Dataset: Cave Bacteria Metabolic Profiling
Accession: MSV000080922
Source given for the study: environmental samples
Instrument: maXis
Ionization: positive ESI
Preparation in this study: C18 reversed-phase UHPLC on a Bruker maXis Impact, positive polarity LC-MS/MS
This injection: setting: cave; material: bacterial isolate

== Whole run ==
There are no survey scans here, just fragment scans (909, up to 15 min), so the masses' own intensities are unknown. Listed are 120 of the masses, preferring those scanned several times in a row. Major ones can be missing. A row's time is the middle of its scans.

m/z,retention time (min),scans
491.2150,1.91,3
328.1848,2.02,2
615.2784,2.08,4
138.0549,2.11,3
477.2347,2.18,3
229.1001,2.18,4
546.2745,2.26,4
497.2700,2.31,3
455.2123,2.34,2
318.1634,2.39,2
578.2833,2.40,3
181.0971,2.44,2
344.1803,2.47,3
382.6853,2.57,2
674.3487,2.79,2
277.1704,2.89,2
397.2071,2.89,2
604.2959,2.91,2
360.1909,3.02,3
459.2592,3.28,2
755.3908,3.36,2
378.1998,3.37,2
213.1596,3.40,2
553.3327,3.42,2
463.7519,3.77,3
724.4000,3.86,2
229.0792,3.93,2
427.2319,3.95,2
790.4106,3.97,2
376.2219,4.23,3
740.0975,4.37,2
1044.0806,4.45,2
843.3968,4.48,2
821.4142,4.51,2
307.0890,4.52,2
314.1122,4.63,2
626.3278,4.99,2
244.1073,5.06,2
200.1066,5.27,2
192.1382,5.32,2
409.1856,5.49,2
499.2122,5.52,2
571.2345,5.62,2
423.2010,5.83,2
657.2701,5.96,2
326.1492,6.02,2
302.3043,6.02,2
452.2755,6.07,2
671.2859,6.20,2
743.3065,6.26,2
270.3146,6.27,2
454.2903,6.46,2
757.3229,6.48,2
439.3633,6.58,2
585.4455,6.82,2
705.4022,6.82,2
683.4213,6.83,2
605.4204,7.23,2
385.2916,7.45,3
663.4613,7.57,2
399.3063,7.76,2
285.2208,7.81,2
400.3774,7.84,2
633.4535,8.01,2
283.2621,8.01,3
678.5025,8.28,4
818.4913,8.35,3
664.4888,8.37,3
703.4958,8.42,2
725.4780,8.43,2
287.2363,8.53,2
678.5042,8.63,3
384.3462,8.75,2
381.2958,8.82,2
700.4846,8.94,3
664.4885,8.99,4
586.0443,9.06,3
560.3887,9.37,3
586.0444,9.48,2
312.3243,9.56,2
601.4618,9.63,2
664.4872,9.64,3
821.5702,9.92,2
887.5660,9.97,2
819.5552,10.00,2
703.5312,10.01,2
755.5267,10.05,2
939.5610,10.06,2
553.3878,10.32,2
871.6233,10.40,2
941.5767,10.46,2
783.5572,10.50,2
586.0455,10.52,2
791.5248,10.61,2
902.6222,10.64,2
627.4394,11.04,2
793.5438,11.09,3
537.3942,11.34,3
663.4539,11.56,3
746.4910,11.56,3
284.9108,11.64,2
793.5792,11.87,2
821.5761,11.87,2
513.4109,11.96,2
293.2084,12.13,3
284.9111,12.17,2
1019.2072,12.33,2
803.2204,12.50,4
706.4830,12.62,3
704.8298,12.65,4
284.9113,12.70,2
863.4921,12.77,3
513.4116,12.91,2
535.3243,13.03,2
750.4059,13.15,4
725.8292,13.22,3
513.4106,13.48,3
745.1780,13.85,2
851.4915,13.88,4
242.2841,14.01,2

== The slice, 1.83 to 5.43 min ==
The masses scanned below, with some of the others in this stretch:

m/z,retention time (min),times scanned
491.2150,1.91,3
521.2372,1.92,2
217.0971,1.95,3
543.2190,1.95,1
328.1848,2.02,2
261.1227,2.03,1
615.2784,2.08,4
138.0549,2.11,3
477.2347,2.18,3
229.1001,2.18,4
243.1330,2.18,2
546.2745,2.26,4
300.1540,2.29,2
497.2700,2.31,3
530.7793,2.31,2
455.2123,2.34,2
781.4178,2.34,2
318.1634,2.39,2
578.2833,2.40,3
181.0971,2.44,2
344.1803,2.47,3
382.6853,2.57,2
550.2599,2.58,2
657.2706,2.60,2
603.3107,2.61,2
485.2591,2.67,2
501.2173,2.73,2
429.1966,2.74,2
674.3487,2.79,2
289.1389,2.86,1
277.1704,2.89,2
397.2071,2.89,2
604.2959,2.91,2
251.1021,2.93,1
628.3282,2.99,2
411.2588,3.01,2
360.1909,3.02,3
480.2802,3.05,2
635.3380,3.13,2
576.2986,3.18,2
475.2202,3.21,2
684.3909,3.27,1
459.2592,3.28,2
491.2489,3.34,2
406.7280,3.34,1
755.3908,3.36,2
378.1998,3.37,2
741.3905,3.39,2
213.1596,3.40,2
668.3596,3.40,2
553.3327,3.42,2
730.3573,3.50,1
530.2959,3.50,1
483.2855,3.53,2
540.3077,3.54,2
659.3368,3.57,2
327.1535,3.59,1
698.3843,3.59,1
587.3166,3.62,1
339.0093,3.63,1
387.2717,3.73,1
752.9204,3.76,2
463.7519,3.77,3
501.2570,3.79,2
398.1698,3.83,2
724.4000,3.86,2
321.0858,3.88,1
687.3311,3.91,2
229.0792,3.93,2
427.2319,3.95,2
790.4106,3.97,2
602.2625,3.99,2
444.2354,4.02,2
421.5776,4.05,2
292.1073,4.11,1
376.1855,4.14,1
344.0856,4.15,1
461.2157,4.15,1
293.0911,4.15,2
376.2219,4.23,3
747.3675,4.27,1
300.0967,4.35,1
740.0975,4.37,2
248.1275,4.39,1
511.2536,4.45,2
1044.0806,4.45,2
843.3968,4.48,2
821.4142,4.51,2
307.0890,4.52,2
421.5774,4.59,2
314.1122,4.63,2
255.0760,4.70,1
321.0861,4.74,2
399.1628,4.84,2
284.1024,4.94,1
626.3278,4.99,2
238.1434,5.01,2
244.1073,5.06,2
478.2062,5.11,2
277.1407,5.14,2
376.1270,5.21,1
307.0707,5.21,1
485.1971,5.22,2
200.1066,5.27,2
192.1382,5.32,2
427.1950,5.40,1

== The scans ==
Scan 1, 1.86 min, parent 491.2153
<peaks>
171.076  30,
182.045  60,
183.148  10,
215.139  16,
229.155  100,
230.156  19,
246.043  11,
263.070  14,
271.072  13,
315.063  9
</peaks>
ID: C20H35N4O8S+; most likely C20H34N4O8S as [M+H]+. No structure assigned. (p = 0.93).
Peak assignments: 171.076 C7H11N2O3+ | 182.045 C8H8NO4+ | 183.148 C10H19N2O+ | 215.139 C10H19N2O3+ | 229.155 C11H21N2O3+

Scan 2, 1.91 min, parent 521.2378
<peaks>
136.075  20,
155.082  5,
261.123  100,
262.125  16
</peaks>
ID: Composition C28H33N4O6+; not identified further. (p = 1.00).
Peak assignments: 136.075 C8H10NO+ | 155.082 C7H11N2O2+ | 261.123 C14H17N2O3+

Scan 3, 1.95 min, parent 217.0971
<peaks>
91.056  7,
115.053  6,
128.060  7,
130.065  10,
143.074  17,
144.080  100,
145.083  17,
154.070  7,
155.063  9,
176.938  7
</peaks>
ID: C12H13N2O2+; most likely C12H12N2O2 as [M+H]+. No structure assigned. (p = 0.82).
Peak assignments: 91.056 C7H7+ | 115.053 C9H7+ | 130.065 C9H8N+ | 144.080 C10H10N+

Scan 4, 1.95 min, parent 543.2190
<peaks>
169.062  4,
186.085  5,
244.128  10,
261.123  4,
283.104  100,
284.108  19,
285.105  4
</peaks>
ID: Composition C28H32N4NaO6+; not identified further. This scan alone may not settle the call. (p = 0.96).
Peak assignments: 186.085 C5H13N3NaO3+

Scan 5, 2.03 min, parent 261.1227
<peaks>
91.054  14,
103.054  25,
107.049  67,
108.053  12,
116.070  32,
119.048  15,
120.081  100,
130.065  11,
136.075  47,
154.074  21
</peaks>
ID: Tentatively cyclo(tyrosyl-prolyl), O=C1NC(Cc2ccc(O)cc2)C(=O)N2CCCC12 or a related isomer (C14H16N2O3, [M+H]+). (p = 0.52).
Peak assignments: 91.054 C7H7+ | 103.054 C8H7+ | 107.049 C7H7O+ | 116.070 C5H10NO2+ | 119.048 C8H7O+ | 120.081 C8H10N+ | 130.065 C9H8N+ | 136.075 C8H10NO+
Structure candidates for C14H16N2O3 [M+H]+, most likely first: cyclo(tyrosyl-prolyl), O=C1NC(Cc2ccc(O)cc2)C(=O)N2CCCC12, p=19% | something else, p=81%

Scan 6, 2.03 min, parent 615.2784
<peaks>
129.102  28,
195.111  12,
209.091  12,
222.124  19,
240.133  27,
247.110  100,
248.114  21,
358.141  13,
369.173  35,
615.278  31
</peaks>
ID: C26H43N6O9S+; most likely C26H42N6O9S as [M+H]+. No structure assigned. (p = 0.91).
Peak assignments: 129.102 C6H13N2O+ | 209.091 C10H13N2O3+ | 222.124 C11H16N3O2+ | 615.278 C26H43N6O9S+ precursor
Structure candidates for C26H42N6O9S [M+H]+, most likely first: CSCCC(NC(=O)C1CCCN1C(=O)C(CCC(=O)O)NC(=O)C(CCCCN)NC(=O)C1CCC(=O)N1)C(=O)O (in silico), p=21% | something else, p=79%

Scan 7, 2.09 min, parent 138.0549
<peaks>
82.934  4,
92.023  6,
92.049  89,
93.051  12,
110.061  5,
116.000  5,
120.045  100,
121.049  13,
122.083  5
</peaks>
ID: 2-Aminobenzoic acid, C7H7NO2, [M+H]+, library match (level 2). SMILES Nc1ccccc1C(=O)O Could also be 2-Pyridylacetic acid (O=C(O)Cc1ccccn1).
Peak assignments: 92.049 C6H6N+ | 110.061 C6H8NO+ | 120.045 C7H6NO+

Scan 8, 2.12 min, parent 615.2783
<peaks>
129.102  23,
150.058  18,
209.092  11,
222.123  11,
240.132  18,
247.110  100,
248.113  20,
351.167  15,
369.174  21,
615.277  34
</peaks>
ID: C26H43N6O9S+; most likely C26H42N6O9S as [M+H]+. No structure assigned. (p = 0.92).
Peak assignments: 129.102 C6H13N2O+ | 150.058 C5H12NO2S+ | 209.092 C10H13N2O3+ | 222.123 C11H16N3O2+ | 615.277 C26H43N6O9S+ precursor
Structure candidates for C26H42N6O9S [M+H]+, most likely first: CSCCC(NC(=O)C1CCCN1C(=O)C(CCC(=O)O)NC(=O)C(CCCCN)NC(=O)C1CCC(=O)N1)C(=O)O (in silico), p=21% | something else, p=79%

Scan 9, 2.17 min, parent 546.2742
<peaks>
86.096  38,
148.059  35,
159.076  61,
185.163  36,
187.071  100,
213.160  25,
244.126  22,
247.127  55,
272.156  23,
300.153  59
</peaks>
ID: C23H40N5O10+; most likely C23H39N5O10 as [M+H]+. No structure assigned. (p = 0.96).
Peak assignments: 86.096 C5H12N+ | 159.076 C6H11N2O3+ | 187.071 C7H11N2O4+ | 213.160 C11H21N2O2+ | 244.126 C5H18N5O6+ | 247.127 C10H19N2O5+ | 272.156 C7H22N5O6+

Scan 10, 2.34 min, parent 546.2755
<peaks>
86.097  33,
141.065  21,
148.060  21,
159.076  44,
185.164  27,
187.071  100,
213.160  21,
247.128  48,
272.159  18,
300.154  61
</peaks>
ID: C23H40N5O10+; most likely C23H39N5O10 as [M+H]+. No structure assigned. (p = 0.99).
Peak assignments: 86.097 C5H12N+ | 159.076 C6H11N2O3+ | 185.164 C10H21N2O+ | 187.071 C7H11N2O4+ | 213.160 C11H21N2O2+ | 247.128 C10H19N2O5+

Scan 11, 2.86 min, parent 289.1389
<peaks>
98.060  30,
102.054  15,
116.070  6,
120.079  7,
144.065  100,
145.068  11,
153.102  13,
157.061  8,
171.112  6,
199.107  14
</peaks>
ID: Tentative composition C12H21N2O6+. (p = 0.60). Class: Carboxylic acids and derivatives.
Peak assignments: 98.060 C5H8NO+ | 102.054 C4H8NO2+ | 116.070 C5H10NO2+ | 120.079 C8H10N+ | 144.065 C6H10NO3+ | 153.102 C8H13N2O+ | 157.061 C6H9N2O3+ | 171.112 C8H15N2O2+ | 199.107 C9H15N2O3+
Structure candidates for C12H20N2O6 [M+H]+, most likely first: CNC(CCC(=O)NC(CCC(C)=O)C(=O)O)C(=O)O, p=18% | something else, p=82%

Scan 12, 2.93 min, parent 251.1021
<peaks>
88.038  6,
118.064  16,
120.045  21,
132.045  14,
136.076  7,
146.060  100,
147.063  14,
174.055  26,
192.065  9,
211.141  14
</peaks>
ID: [M+H]+ of C12H14N2O4; probably 2-acetamido-4-(2-aminophenyl)-4-oxobutanoic acid, CC(=O)NC(CC(=O)c1ccccc1N)C(=O)O or a near isomer. (p = 0.89).
Peak assignments: 88.038 C3H6NO2+ | 118.064 C8H8N+ | 120.045 C7H6NO+ | 132.045 C8H6NO+ | 136.076 C8H10NO+ | 146.060 C9H8NO+ | 174.055 C10H8NO2+ | 192.065 C10H10NO3+
Structure candidates for C12H14N2O4 [M+H]+, most likely first: 2-acetamido-4-(2-aminophenyl)-4-oxobutanoic acid, CC(=O)NC(CC(=O)c1ccccc1N)C(=O)O, p=40% | something else, p=60%

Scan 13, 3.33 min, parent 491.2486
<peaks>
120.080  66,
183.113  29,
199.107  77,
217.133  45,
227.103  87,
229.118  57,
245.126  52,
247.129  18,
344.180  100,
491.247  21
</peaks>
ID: C24H35N4O7+; most likely C24H34N4O7 as [M+H]+. No structure assigned. (p = 0.98). Class: Polypeptides.
Peak assignments: 120.080 C8H10N+ | 183.113 C9H15N2O2+ | 199.107 C9H15N2O3+ | 217.133 C13H17N2O+ | 227.103 C10H15N2O4+ | 229.118 C10H17N2O4+ | 247.129 C10H19N2O5+ | 491.247 C24H35N4O7+ precursor
Structure candidates for C24H34N4O7 [M+H]+, most likely first: CC(C)C(NC(=O)C(CCC(=O)O)NC(=O)C1CCCN1C(=O)C(N)Cc1ccccc1)C(=O)O (in silico), p=23% | something else, p=77%

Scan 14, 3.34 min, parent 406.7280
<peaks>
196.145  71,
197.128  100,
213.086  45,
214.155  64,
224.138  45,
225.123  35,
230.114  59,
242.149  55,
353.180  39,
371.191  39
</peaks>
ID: Not annotated.

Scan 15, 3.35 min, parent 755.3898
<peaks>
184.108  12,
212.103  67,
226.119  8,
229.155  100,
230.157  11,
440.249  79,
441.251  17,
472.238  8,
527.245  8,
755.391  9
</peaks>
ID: C33H55N8O12+; most likely C33H54N8O12 as [M+H]+. No structure assigned. (p = 0.96).
Peak assignments: 184.108 C8H14N3O2+ | 212.103 C9H14N3O3+ | 226.119 C10H16N3O3+ | 755.391 C33H55N8O12+ precursor

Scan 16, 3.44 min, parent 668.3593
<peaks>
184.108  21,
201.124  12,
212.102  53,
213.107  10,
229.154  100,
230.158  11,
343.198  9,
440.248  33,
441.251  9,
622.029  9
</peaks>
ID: C30H50N7O10+; most likely C30H49N7O10 as [M+H]+. No structure assigned. (p = 0.97).
Peak assignments: 184.108 C8H14N3O2+ | 201.124 C9H17N2O3+ | 212.102 C9H14N3O3+ | 229.154 C11H21N2O3+

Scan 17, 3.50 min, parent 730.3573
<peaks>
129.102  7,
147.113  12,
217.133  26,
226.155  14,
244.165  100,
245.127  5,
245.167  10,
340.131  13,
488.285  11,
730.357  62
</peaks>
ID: C35H52N7O8S+; most likely C35H51N7O8S as [M+H]+. No structure assigned. (p = 0.97).
Peak assignments: 129.102 C6H13N2O+ | 147.113 C6H15N2O2+ | 217.133 C13H17N2O+ | 226.155 C11H20N3O2+ | 244.165 C11H22N3O3+ | 730.357 C35H52N7O8S+ precursor

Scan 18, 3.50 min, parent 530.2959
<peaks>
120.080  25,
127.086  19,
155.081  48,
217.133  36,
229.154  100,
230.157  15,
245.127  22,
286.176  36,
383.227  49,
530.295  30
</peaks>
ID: C27H40N5O6+; most likely C27H39N5O6 as [M+H]+. No structure assigned. (p = 0.99).
Peak assignments: 120.080 C8H10N+ | 127.086 C6H11N2O+ | 155.081 C7H11N2O2+ | 217.133 C13H17N2O+ | 229.154 C11H21N2O3+ | 286.176 C13H24N3O4+ | 530.295 C27H40N5O6+ precursor

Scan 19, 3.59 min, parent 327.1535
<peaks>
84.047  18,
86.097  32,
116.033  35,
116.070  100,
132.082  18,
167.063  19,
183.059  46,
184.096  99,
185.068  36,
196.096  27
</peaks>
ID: Small ions: 116.070 C5H10NO2+, 116.033 C4H6NO3+, 86.097 C5H12N+. Possible markers: 86.097 (leucine or isoleucine immonium).

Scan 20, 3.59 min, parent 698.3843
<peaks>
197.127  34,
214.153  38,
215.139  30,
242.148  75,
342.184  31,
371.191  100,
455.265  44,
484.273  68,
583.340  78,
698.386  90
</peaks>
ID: C35H52N7O8+; most likely C35H51N7O8 as [M+H]+. No structure assigned. (p = 0.87). Class: Polypeptides. This scan alone may not settle the call.
Peak assignments: 215.139 C10H19N2O3+ | 698.386 C35H52N7O8+ precursor

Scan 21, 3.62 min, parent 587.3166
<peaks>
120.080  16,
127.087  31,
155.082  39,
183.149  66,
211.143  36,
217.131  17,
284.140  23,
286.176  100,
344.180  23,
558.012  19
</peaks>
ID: C29H43N6O7+; most likely C29H42N6O7 as [M+H]+. No structure assigned. (p = 0.94).
Peak assignments: 120.080 C8H10N+ | 127.087 C6H11N2O+ | 155.082 C7H11N2O2+ | 183.149 C10H19N2O+ | 211.143 C11H19N2O2+ | 286.176 C13H24N3O4+ | 344.180 C15H26N3O6+
Structure candidates for C29H42N6O7 [M+H]+, most likely first: CC(C)CC(NC(=O)C1CCCN1C(=O)C(Cc1ccccc1)NC(=O)C1CCCN1C(=O)CN)C(=O)NCC(=O)O (in silico), p=9% | CCC(C)C(NC(=O)C1CCCN1C(=O)C(Cc1ccccc1)NC(=O)C1CCCN1C(=O)CN)C(=O)NCC(=O)O (in silico), p=3% | something else, p=88%

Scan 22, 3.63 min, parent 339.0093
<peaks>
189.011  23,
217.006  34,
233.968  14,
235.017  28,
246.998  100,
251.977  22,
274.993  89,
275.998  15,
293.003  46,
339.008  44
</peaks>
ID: Tentative composition C13H11N2O5S2+. (p = 0.68).
Peak assignments: 189.011 C9H5N2OS+ | 246.998 C11H7N2OS2+ | 274.993 C12H7N2O2S2+ | 293.003 C12H9N2O3S2+ | 339.008 C13H11N2O5S2+ precursor

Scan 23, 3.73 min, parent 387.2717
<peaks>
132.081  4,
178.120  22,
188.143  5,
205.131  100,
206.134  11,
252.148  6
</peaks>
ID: Composition C20H36N4NaO2+; not identified further. (p = 0.98).
Peak assignments: 132.081 C9H10N+ | 178.120 C9H17NNaO+ | 205.131 C10H18N2NaO+

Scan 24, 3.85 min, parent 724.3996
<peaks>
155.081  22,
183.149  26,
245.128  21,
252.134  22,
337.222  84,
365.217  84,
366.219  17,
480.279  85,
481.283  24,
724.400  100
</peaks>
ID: C37H54N7O8+; most likely C37H53N7O8 as [M+H]+. No structure assigned. (p = 0.99).
Peak assignments: 155.081 C7H11N2O2+ | 183.149 C10H19N2O+ | 245.128 C14H17N2O2+ | 252.134 C12H18N3O3+ | 724.400 C37H54N7O8+ precursor
Structure candidates for C37H53N7O8 [M+H]+, most likely first: CCC(C)C(NC(=O)C1CCCN1C(=O)CNC(=O)C1CCCN1C(=O)C(Cc1ccccc1)NC(=O)C1CCCN1)C(=O)N1CCCC1C(=O)O (in silico), p=15% | CC(C)CC(NC(=O)C1CCCN1C(=O)CNC(=O)C1CCCN1C(=O)C(Cc1ccccc1)NC(=O)C1CCCN1)C(=O)N1CCCC1C(=O)O (in silico), p=3% | something else, p=82%

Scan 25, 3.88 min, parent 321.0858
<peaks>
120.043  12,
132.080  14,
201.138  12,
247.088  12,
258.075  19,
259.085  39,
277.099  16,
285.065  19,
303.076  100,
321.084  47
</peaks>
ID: Tentative composition C18H13N2O4+. (p = 0.60).
Peak assignments: 120.043 C7H6NO+ | 247.088 C16H11N2O+ | 259.085 C17H11N2O+ | 277.099 C17H13N2O2+ | 303.076 C18H11N2O3+ | 321.084 C18H13N2O4+ precursor

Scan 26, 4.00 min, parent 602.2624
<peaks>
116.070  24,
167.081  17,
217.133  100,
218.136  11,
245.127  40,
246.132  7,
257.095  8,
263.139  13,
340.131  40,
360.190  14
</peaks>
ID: C29H40N5O7S+; most likely C29H39N5O7S as [M+H]+. No structure assigned. (p = 0.96).
Peak assignments: 116.070 C5H10NO2+ | 167.081 C8H11N2O2+ | 217.133 C13H17N2O+ | 263.139 C14H19N2O3+
Structure candidates for C29H39N5O7S [M+H]+, most likely first: CSCCC(NC(=O)C1CCC(=O)N1)C(=O)N1CCCC1C(=O)NC(Cc1ccccc1)C(=O)N1CCCC1C(=O)O (in silico), p=22% | something else, p=78%

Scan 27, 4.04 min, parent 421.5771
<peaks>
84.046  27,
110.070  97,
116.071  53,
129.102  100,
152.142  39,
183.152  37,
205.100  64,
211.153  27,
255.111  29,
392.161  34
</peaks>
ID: Small ions: 116.071 C5H10NO2+, 84.046 C4H6NO+. Possible markers: 84.046 (glutamate or glutamine fragment).

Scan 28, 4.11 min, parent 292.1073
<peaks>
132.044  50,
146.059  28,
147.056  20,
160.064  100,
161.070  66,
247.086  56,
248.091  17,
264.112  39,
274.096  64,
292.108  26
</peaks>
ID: C17H14N3O2+; most likely C17H13N3O2 as [M+H]+. No structure assigned. (p = 0.97).
Peak assignments: 132.044 C8H6NO+ | 146.059 C9H8NO+ | 147.056 C8H7N2O+ | 161.070 C9H9N2O+ | 247.086 C16H11N2O+ | 264.112 C16H14N3O+ | 274.096 C17H12N3O+ | 292.108 C17H14N3O2+ precursor

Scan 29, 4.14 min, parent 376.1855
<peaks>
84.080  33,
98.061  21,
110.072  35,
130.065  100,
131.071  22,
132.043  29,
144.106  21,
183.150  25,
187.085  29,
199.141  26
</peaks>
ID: Small ions: 84.080 C5H10N+. Possible markers: 84.080 (lysine or pipecolate immonium).

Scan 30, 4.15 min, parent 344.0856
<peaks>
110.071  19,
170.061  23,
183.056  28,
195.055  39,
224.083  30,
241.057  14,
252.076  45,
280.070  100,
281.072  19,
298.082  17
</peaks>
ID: Losses from the precursor: CH2O2 to 298.082, CH2O2 + H2O to 280.070. Tentative formulas, best first: C14H13F3N3O4+, score 0.38; C16H14N3O6+, score 0.19; C14H15N3NaO6+, score 0.17.

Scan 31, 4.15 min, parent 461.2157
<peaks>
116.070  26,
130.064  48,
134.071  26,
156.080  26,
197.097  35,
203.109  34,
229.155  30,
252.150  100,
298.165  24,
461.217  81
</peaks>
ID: Small ions: 116.070 C5H10NO2+.

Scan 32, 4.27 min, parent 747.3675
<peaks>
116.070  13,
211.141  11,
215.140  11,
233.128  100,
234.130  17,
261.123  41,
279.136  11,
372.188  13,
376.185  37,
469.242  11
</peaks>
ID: C39H51N6O9+; most likely C39H50N6O9 as [M+H]+. No structure assigned. (p = 0.93). Class: Polypeptides.
Peak assignments: 116.070 C5H10NO2+ | 211.141 C6H19N4O4+ | 215.140 C10H19N2O3+ | 233.128 C13H17N2O2+ | 261.123 C14H17N2O3+

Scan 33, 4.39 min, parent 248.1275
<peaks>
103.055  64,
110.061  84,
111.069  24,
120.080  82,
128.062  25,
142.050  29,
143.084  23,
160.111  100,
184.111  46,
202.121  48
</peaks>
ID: C14H18NO3+; most likely C14H17NO3 as [M+H]+. No structure assigned. (p = 0.94).
Peak assignments: 103.055 C8H7+ | 110.061 C6H8NO+ | 120.080 C8H10N+ | 142.050 C6H8NO3+ | 160.111 C11H14N+ | 184.111 C13H14N+ | 202.121 C13H16NO+
Structure candidates for C14H17NO3 [M+H]+, most likely first: 2-(4-oxopent-2-en-2-ylamino)-3-phenylpropanoic acid, CC(=O)C=C(C)NC(Cc1ccccc1)C(=O)O, p=19% | something else, p=81%

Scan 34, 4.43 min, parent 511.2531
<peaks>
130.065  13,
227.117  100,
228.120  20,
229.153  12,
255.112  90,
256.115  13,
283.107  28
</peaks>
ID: C27H35N4O6+; most likely C27H34N4O6 as [M+H]+. No structure assigned. (p = 0.95).
Peak assignments: 130.065 C9H8N+ | 227.117 C14H15N2O+ | 229.153 C11H21N2O3+

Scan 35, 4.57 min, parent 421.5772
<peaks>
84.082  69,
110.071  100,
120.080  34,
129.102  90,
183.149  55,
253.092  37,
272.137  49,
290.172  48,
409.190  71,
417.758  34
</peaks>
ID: Small ions: 84.082 C5H10N+. Possible markers: 84.082 (lysine or pipecolate immonium).

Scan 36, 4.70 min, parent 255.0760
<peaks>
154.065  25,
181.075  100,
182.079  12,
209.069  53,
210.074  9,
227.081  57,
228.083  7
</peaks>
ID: Composition C14H11N2O3+; not identified further. (p = 1.00).
Peak assignments: 154.065 C11H8N+ | 181.075 C12H9N2+ | 209.069 C13H9N2O+ | 227.081 C13H11N2O2+

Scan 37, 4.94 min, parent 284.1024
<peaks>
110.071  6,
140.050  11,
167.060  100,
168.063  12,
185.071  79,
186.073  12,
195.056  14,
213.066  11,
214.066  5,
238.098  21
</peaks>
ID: C15H14N3O3+; most likely C15H13N3O3 as [M+H]+. No structure assigned. (p = 0.97).
Peak assignments: 110.071 C5H8N3+ | 140.050 C10H6N+ | 167.060 C11H7N2+ | 185.071 C11H9N2O+ | 195.056 C12H7N2O+ | 213.066 C12H9N2O2+ | 238.098 C14H12N3O+
Structure candidates for C15H13N3O3 [M+H]+, most likely first: 2-(9H-pyrido[3,4-b]indole-3-carbonylamino)propanoic acid, CC(NC(=O)c1cc2c(cn1)[nH]c1ccccc12)C(=O)O, p=51% | CC(NC(=O)c1nccc2c1[nH]c1ccccc12)C(=O)O (in silico), p=8% | something else, p=41%

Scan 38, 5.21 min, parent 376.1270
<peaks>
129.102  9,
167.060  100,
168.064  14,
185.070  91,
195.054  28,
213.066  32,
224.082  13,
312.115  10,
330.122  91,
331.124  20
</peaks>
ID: C21H18N3O4+; most likely C21H17N3O4 as [M+H]+. No structure assigned. (p = 0.96).
Peak assignments: 167.060 C11H7N2+ | 185.070 C11H9N2O+ | 195.054 C12H7N2O+ | 213.066 C12H9N2O2+ | 224.082 C13H10N3O+ | 312.115 C20H14N3O+ | 330.122 C20H16N3O2+
Structure candidates for C21H17N3O4 [M+H]+, most likely first: O=C(NC(Cc1ccc(O)cc1)C(=O)O)c1cc2c(cn1)[nH]c1ccccc12, p=17% | O=C(NC(Cc1ccc(O)cc1)C(=O)O)c1nccc2c1[nH]c1ccccc12 (in silico), p=16% | something else, p=67%

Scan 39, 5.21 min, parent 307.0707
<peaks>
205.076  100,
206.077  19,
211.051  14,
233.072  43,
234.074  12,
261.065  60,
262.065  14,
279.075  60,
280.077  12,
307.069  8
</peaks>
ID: C17H11N2O4+; most likely C17H10N2O4 as [M+H]+. No structure assigned. (p = 0.96).
Peak assignments: 205.076 C14H9N2+ | 211.051 C12H7N2O2+ | 233.072 C15H9N2O+ | 261.065 C16H9N2O2+ | 279.075 C16H11N2O3+ | 307.069 C17H11N2O4+ precursor
Structure candidates for C17H10N2O4 [M+H]+, most likely first: O=C(O)c1cc2c([nH]c3ccccc32)c(C(=O)c2ccco2)n1 (in silico), p=14% | O=Cc1ccc(-c2nc(C(=O)O)cc3c2[nH]c2ccccc23)o1 (in silico), p=3% | something else, p=83%

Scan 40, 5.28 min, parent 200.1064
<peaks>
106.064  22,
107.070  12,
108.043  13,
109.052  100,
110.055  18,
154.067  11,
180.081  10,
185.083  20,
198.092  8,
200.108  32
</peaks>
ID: C13H14NO+; most likely C13H13NO as [M+H]+. No structure assigned. (p = 0.90).
Peak assignments: 106.064 C7H8N+ | 108.043 C6H6NO+ | 154.067 C11H8N+ | 200.108 C13H14NO+ precursor
Structure candidates for C13H13NO [M+H]+, most likely first: p-(p-Toluidino)phenol, Cc1ccc(Nc2ccc(O)cc2)cc1, p=15% | 3-(4-methylanilino)phenol, Cc1ccc(Nc2cccc(O)c2)cc1, p=5% | something else, p=80%

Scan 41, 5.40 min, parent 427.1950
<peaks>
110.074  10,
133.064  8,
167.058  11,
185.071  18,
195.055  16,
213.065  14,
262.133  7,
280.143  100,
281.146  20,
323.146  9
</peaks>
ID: C22H27N4O5+; most likely C22H26N4O5 as [M+H]+. No structure assigned. (p = 0.90).
Peak assignments: 185.071 C11H9N2O+ | 195.055 C12H7N2O+ | 213.065 C12H9N2O2+ | 262.133 C17H16N3+ | 280.143 C17H18N3O+

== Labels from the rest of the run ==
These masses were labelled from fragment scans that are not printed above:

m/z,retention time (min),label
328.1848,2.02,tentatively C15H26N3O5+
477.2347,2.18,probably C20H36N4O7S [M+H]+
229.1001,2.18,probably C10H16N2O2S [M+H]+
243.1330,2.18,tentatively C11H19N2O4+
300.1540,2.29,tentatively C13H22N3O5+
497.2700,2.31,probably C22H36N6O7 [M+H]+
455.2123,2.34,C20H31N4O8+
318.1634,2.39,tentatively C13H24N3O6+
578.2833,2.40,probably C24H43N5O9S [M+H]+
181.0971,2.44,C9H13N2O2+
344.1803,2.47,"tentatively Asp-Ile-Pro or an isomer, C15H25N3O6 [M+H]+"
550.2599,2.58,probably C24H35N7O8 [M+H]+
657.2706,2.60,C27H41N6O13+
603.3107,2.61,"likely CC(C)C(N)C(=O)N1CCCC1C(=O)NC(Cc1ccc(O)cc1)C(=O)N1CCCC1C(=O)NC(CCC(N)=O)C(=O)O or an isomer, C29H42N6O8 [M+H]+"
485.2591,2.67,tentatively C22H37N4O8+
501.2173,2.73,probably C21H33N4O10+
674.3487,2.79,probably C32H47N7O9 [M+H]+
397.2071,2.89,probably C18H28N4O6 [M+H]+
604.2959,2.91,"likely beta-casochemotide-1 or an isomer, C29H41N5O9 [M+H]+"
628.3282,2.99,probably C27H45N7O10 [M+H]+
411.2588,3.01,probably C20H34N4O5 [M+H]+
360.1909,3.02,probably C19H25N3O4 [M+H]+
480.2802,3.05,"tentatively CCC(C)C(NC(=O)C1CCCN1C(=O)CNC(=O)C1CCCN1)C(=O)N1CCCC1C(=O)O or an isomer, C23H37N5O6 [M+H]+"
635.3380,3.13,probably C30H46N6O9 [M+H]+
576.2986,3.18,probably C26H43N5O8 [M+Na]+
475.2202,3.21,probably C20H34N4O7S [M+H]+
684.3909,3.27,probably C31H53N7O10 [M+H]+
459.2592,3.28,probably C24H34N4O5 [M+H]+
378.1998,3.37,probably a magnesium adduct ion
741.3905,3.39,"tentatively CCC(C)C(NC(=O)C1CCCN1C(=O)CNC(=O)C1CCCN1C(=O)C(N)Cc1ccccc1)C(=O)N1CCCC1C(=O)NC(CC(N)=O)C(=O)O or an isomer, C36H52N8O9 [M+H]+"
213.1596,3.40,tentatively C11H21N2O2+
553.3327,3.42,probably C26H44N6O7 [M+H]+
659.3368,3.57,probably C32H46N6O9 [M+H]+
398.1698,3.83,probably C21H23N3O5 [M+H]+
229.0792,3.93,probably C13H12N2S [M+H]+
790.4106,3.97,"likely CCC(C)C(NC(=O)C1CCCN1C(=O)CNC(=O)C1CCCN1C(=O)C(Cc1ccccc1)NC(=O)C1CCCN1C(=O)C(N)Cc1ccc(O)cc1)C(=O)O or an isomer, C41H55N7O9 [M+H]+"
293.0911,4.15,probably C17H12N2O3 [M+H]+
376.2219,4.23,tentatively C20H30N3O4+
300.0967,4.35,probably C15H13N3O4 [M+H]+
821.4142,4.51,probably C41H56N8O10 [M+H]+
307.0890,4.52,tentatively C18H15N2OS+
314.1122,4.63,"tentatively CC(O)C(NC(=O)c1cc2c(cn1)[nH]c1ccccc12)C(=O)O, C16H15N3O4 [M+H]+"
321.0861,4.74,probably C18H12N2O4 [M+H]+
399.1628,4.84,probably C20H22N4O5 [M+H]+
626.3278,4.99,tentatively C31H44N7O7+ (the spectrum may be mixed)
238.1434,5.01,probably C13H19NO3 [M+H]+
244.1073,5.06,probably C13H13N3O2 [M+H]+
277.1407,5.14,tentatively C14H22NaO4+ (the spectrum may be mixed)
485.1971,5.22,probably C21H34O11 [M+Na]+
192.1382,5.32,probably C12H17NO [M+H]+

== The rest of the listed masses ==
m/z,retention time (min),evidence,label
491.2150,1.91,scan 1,probably C20H34N4O8S [M+H]+
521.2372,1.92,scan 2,C28H33N4O6+
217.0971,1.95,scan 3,probably C12H12N2O2 [M+H]+
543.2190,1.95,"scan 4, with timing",probably [2M+Na]+ of the molecule that gives 261.1227 (tentatively cyclo(tyrosyl-prolyl) or an isomer)
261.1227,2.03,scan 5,"tentatively cyclo(tyrosyl-prolyl) or an isomer, C14H16N2O3 [M+H]+"
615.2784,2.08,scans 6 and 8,probably C26H42N6O9S [M+H]+
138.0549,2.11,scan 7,"putatively 2-Aminobenzoic acid or an isomer, C7H7NO2 [M+H]+"
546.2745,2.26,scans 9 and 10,probably C23H39N5O10 [M+H]+
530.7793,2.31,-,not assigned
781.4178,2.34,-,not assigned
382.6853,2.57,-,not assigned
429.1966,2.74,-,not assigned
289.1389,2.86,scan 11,tentatively C12H21N2O6+
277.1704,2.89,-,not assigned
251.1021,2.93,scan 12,"likely 2-acetamido-4-(2-aminophenyl)-4-oxobutanoic acid or an isomer, C12H14N2O4 [M+H]+"
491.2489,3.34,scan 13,probably C24H34N4O7 [M+H]+
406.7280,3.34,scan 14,not assigned
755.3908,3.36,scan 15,probably C33H54N8O12 [M+H]+
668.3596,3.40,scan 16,probably C30H49N7O10 [M+H]+
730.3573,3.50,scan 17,probably C35H51N7O8S [M+H]+
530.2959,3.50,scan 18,probably C27H39N5O6 [M+H]+
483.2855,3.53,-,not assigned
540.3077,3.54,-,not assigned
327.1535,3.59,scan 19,not assigned
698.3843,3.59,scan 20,probably C35H51N7O8 [M+H]+
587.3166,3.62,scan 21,probably C29H42N6O7 [M+H]+
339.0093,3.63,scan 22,tentatively C13H11N2O5S2+
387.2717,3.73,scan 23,C20H36N4NaO2+
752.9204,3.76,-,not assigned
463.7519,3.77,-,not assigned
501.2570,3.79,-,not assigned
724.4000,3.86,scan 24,probably C37H53N7O8 [M+H]+
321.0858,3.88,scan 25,tentatively C18H13N2O4+
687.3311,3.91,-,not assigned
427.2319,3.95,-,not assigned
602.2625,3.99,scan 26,probably C29H39N5O7S [M+H]+
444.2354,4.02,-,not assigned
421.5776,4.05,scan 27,not assigned
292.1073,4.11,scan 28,probably C17H13N3O2 [M+H]+
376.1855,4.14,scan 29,not assigned
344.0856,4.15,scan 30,not assigned
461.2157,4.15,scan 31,not assigned
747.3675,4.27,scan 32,probably C39H50N6O9 [M+H]+
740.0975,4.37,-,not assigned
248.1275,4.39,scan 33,probably C14H17NO3 [M+H]+
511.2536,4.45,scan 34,probably C27H34N4O6 [M+H]+
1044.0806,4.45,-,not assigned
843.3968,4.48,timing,probably [M+Na]+ of the molecule that gives 821.4142 (C41H56N8O10)
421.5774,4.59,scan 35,not assigned
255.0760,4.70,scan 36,C14H11N2O3+
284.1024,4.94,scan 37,probably C15H13N3O3 [M+H]+
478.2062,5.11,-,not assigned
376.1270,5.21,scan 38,probably C21H17N3O4 [M+H]+
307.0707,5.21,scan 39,probably C17H10N2O4 [M+H]+
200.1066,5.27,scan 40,probably C13H13NO [M+H]+
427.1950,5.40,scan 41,probably C22H26N4O5 [M+H]+

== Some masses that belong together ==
- At 2.03 min, 2 masses probably come from one molecule, tentatively cyclo(tyrosyl-prolyl) or an isomer (C14H16N2O3): 261.1227 [M+H]+ and 543.2190 [2M+Na]+.
- At 4.51 min, 2 masses probably come from one molecule, C41H56N8O10: 821.4142 [M+H]+ and 843.3968 [M+Na]+.